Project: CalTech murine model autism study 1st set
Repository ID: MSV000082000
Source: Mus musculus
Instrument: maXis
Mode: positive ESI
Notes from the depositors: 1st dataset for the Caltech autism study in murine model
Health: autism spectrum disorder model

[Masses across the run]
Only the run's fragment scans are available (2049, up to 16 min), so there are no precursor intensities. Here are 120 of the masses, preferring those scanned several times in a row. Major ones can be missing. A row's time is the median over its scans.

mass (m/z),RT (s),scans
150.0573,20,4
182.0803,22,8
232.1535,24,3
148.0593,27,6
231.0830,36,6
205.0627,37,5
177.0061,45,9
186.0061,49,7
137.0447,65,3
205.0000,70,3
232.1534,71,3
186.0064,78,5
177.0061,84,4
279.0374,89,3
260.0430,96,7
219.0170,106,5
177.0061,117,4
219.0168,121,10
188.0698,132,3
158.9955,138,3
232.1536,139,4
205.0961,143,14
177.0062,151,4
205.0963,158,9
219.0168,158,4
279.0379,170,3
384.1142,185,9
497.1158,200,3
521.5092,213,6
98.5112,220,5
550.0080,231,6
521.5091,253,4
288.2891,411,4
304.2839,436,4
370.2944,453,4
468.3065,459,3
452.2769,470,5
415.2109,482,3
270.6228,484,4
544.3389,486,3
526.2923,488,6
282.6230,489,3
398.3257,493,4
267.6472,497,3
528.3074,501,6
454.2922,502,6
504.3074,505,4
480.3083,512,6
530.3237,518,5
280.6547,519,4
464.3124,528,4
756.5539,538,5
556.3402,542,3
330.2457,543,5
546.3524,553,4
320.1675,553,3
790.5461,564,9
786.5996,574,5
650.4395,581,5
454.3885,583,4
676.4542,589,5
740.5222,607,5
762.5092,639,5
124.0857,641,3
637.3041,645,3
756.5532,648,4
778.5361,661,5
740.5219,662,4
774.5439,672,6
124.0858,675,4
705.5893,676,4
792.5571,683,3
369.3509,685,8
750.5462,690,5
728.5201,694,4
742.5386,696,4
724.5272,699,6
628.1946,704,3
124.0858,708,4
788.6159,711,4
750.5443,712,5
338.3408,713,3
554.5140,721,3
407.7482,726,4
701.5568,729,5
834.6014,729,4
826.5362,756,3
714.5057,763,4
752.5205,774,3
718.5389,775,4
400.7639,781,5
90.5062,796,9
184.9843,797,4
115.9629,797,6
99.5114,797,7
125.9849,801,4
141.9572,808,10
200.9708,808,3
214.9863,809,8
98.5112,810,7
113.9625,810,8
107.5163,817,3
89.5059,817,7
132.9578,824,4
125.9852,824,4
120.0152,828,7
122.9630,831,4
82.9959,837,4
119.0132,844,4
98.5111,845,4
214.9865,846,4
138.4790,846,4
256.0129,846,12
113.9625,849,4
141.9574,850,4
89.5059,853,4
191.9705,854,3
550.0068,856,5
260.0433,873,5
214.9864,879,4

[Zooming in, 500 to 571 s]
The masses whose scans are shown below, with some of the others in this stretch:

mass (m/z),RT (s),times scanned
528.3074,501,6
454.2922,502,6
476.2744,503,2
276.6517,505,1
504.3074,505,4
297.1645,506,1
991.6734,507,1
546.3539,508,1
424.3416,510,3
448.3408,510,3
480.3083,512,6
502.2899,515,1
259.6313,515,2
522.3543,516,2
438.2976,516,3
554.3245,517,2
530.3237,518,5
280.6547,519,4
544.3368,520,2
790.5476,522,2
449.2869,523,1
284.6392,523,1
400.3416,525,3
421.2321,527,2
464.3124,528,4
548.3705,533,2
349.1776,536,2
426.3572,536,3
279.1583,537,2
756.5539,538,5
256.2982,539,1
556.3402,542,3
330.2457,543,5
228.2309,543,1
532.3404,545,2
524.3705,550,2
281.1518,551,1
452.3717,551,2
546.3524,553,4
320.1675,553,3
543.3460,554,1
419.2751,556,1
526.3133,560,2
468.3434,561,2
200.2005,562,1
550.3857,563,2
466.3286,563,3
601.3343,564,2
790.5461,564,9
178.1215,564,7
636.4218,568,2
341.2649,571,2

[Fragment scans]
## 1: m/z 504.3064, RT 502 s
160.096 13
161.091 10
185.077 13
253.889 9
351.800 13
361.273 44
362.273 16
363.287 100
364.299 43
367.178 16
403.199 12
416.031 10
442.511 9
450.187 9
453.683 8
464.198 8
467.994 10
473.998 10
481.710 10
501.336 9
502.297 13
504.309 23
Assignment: Level 3: LPE 20:3 | C25H46NO7P | [M+H]+.
Assigned peaks: 504.309: C25H47NO7P+ precursor; 364.299: C19H43NO3P+; 363.287: C23H39O3+; 361.273: C23H37O3+; 160.096: C7H14NO3+

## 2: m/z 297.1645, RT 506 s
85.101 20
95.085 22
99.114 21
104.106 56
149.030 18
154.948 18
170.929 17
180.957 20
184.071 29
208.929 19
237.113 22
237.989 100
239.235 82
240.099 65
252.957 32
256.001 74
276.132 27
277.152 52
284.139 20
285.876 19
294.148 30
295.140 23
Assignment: No annotation.

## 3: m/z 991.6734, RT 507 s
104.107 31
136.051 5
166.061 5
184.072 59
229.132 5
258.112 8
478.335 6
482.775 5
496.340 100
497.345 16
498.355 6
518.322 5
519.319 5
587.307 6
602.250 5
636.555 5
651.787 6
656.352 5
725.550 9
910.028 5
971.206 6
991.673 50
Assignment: Probably LPC 16:0, C24H50NO7P, as [2M+H]+. Another ion of the same compound would help confirm this.
Assigned peaks: 991.673: C48H101N2O14P2+ precursor; 725.550: C37H77N2O11+; 656.352: C26H60NO13P2+; 258.112: C15H16NO3+; 184.072: C5H15NO4P+; 166.061: C5H13NO3P+; 104.107: C5H14NO+

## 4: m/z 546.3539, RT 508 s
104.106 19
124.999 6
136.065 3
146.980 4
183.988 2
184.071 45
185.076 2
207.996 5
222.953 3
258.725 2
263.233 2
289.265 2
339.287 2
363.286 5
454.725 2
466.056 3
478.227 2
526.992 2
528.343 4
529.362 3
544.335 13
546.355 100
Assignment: Ion C28H53NO7P+, likely [M+H]+ of C28H52NO7P; structure open. Class: Glycerophospholipids.
Assigned peaks: 546.355: C28H53NO7P+ precursor; 528.343: C28H51NO6P+ loss of H2O; 363.286: C23H39O3+; 339.287: C21H39O3+; 184.071: C5H15NO4P+; 124.999: C2H6O4P+; 104.106: C5H14NO+

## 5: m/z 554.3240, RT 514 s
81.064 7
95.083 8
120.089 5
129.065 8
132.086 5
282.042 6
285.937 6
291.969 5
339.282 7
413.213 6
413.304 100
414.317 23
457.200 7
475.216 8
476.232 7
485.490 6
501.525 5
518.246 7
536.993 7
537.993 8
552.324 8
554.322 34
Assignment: Fragments are those of a lysophosphatidylethanolamine. Mass fits LPE 24:6, C29H48NO7P, as [M+H]+.
Assigned peaks: 554.322: C29H49NO7P+ precursor; 413.304: C27H41O3+

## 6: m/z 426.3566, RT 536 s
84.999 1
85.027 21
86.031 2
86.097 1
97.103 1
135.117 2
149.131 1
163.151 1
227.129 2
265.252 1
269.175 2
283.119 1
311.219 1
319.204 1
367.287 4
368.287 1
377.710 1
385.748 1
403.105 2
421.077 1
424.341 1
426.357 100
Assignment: Composition C25H48NO4+; not identified further. Class: Fatty Acyls.
Assigned peaks: 426.357: C25H48NO4+ precursor; 311.219: C18H31O4+; 269.175: C15H25O4+; 265.252: C18H33O+; 227.129: C12H19O4+; 149.131: C11H17+; 135.117: C10H15+; 86.097: C5H12N+; 85.027: C4H5O2+

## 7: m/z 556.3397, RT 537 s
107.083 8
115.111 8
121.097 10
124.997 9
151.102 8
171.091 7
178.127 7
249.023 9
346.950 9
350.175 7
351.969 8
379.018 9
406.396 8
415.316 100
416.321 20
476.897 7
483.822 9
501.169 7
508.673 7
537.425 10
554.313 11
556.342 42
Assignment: lysophosphatidylethanolamine; LPE 24:5; C29H50NO7P; [M+H]+.
Assigned peaks: 556.342: C29H51NO7P+ precursor; 415.316: C27H43O3+; 115.111: C7H15O+

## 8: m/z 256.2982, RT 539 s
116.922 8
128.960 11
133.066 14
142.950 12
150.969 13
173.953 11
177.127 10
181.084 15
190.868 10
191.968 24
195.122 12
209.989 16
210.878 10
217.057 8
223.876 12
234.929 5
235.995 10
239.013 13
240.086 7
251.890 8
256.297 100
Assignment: Tentative composition C17H38N+. This scan alone may not settle the call. Some main peaks are unassigned, so the spectrum may be mixed.

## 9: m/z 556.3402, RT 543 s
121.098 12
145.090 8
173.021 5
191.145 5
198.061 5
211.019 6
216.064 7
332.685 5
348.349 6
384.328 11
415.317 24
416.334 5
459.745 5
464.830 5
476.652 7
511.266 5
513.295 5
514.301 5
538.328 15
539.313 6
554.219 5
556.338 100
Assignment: Tentative composition C29H51NO7P+.

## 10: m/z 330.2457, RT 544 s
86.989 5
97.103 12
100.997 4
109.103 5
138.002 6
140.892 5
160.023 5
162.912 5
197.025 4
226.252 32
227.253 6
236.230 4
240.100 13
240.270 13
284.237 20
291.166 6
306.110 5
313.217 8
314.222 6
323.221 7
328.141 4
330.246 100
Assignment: Tentative composition C18H36NO2S+.

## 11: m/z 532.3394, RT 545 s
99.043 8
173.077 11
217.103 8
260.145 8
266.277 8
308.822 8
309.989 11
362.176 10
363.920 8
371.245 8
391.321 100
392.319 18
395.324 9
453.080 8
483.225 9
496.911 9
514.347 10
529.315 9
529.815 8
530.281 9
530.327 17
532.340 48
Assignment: [M+H]+ of LPE 22:3, C27H50NO7P (rule-based lipid annotation).
Assigned peaks: 532.340: C27H51NO7P+ precursor; 391.321: C25H43O3+; 99.043: C5H7O2+

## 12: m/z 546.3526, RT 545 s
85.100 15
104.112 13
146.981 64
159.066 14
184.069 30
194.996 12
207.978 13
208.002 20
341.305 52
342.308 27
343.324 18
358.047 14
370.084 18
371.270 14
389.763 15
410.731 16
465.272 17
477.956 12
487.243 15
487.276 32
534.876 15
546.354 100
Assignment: A weak lead: LPC 18:0 or its isomer PC O-18:0, C26H54NO7P, [M+Na]+.

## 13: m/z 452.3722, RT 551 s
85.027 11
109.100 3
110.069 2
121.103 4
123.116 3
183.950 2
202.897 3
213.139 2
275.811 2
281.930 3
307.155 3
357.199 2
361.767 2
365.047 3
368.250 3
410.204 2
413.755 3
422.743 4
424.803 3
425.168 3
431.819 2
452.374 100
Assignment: Tentative composition C27H50NO4+.

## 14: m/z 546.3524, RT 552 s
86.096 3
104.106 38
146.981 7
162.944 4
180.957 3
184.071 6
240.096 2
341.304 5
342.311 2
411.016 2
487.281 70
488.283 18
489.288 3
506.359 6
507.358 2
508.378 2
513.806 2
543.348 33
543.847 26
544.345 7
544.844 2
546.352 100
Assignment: Probably LPC 18:0, C26H54NO7P, as [M+Na]+.
Assigned peaks: 546.352: C26H54NNaO7P+ precursor; 487.281: C23H45NaO7P+ loss of C3H9N; 341.304: C21H41O3+; 146.981: C2H5NaO4P+; 104.106: C5H14NO+; 86.096: C5H12N+

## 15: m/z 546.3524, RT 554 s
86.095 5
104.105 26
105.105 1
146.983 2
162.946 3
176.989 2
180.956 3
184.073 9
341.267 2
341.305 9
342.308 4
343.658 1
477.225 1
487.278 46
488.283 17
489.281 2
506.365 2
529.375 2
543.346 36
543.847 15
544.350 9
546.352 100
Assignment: Probably LPC 18:0, C26H54NO7P, as [M+Na]+.
Assigned peaks: 546.352: C26H54NNaO7P+ precursor; 487.278: C23H45NaO7P+ loss of C3H9N; 341.305: C21H41O3+; 146.983: C4H4O4P+; 104.105: C5H14NO+; 86.095: C5H12N+

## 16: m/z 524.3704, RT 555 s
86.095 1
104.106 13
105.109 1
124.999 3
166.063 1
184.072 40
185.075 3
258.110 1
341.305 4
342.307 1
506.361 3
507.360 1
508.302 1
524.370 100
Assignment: Comes out with scan 14, and the two masses fit one molecule, C26H54NO7P, as [M+Na]+ there and [M+H]+ here. Lipid: LPC 18:0 (C26H54NO7P, [M+H]+). The spectrum gives chain length, not branching or attachment site.
Assigned peaks: 524.370: C26H55NO7P+ precursor; 506.361: C26H53NO6P+ loss of H2O; 341.305: C21H41O3+; 184.072: C5H15NO4P+; 124.999: C2H6O4P+; 104.106: C5H14NO+

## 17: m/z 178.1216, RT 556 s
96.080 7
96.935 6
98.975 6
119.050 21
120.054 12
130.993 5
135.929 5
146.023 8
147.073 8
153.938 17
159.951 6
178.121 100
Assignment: Tentative composition C11H16NO+. This scan alone may not settle the call.

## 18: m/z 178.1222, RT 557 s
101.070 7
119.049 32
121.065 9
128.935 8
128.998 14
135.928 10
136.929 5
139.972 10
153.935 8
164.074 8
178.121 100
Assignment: Tentative composition C11H16NO+.

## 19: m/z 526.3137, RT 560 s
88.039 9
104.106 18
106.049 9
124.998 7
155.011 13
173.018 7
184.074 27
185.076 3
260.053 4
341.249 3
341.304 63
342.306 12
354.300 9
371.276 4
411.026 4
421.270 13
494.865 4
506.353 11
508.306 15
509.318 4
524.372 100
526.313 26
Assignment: Composition C24H49NO9P+; not identified further.

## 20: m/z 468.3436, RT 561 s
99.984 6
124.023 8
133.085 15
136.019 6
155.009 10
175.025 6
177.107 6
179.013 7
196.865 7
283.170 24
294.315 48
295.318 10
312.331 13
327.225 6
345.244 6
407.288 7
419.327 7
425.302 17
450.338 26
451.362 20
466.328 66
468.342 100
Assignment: Candidate ion formulas, none certain: C30H46NO3+ 0.15.

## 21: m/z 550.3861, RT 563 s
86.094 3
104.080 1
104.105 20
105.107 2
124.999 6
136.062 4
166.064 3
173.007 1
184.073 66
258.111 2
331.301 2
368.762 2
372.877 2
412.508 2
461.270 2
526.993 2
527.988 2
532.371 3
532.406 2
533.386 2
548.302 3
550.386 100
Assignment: A weak lead: LPC 20:1, C28H56NO7P, [M+H]+. This scan alone may not settle the call.
Assigned peaks: 550.386: C28H57NO7P+ precursor; 532.371: C28H55NO6P+ loss of H2O; 184.073: C5H15NO4P+; 166.064: C12H8N+; 124.999: C2H6O4P+

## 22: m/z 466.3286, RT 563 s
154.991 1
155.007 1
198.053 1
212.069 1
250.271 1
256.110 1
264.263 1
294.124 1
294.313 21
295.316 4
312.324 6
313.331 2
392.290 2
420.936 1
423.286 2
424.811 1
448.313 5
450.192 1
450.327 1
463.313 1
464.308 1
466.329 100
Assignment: Ion C23H49NO6P+, likely [M+H]+ of C23H48NO6P; structure open. Class: Glycerophospholipids.
Assigned peaks: 466.329: C23H49NO6P+ precursor; 423.286: C21H44O6P+ loss of C2H5N; 392.290: C20H43NO4P+ loss of C3H6O2; 312.324: C20H42NO+; 294.313: C20H40N+

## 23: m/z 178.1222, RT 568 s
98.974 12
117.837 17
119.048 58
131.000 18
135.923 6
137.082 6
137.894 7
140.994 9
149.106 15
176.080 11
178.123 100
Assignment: Ion C11H16NO+, likely [M+H]+ of C11H15NO; structure open.

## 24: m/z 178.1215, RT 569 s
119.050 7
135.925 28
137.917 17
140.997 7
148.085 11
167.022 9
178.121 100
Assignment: Tentative composition C11H16NO+. This scan alone may not settle the call.

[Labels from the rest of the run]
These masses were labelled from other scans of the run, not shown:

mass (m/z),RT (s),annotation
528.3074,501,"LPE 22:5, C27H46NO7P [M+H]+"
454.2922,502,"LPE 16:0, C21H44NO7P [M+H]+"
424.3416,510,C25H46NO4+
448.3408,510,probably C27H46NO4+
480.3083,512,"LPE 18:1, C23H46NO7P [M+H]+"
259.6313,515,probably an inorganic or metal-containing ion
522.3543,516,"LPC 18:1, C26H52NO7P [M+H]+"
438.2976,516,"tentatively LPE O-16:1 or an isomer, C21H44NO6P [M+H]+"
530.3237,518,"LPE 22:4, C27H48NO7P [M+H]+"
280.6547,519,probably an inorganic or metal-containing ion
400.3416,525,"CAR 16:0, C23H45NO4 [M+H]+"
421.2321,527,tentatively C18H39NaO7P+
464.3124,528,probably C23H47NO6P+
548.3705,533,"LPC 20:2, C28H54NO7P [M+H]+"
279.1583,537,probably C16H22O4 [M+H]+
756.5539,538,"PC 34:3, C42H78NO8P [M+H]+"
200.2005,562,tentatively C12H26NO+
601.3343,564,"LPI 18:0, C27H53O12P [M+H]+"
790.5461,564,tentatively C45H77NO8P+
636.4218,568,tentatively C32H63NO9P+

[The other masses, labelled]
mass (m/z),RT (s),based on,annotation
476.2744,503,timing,probably [M+Na]+ of the molecule that gives 454.2922 (LPE 16:0)
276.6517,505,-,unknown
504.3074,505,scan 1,"LPE 20:3, C25H46NO7P [M+H]+"
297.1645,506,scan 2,unknown
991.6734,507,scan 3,"likely LPC 16:0, C24H50NO7P [2M+H]+"
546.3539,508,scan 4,probably C28H52NO7P [M+H]+
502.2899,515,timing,probably [M+Na]+ of the molecule that gives 480.3083 (LPE 18:1)
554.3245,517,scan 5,"LPE 24:6, C29H48NO7P [M+H]+"
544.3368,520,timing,probably [M+Na]+ of the molecule that gives 522.3543 (LPC 18:1)
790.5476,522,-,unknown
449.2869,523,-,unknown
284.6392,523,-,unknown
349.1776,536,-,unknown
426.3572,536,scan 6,C25H48NO4+
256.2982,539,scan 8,tentatively C17H38N+ (the spectrum may be mixed)
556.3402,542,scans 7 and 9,"LPE 24:5, C29H50NO7P [M+H]+"
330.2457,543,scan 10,tentatively C18H36NO2S+
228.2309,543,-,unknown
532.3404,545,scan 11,"LPE 22:3, C27H50NO7P [M+H]+"
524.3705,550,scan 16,"LPC 18:0, C26H54NO7P [M+H]+"
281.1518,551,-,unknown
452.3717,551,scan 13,tentatively C27H50NO4+
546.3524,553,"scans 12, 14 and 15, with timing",probably [M+Na]+ of the molecule that gives 524.3705 (LPC 18:0)
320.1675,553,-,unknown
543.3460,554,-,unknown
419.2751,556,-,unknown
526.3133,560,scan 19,probably C24H49NO9P+
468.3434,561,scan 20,unknown
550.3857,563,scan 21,"tentatively LPC 20:1, C28H56NO7P [M+H]+"
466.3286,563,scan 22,probably C23H48NO6P [M+H]+
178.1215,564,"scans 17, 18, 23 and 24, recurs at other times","probably C11H15NO [M+H]+ (perhaps background, or a peak's tail)"
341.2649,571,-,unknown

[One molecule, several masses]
- At 502 s, 2 masses probably come from one molecule, LPE 16:0 (C21H44NO7P): 454.2922 [M+H]+ and 476.2744 [M+Na]+.
- At 512 s, 2 masses probably come from one molecule, LPE 18:1 (C23H46NO7P): 480.3083 [M+H]+ and 502.2899 [M+Na]+.
- At 516 s, 2 masses probably come from one molecule, LPC 18:1 (C26H52NO7P): 522.3543 [M+H]+ and 544.3368 [M+Na]+.
- At 550 s, 2 masses probably come from one molecule, LPC 18:0 (C26H54NO7P): 524.3705 [M+H]+ and 546.3524 [M+Na]+.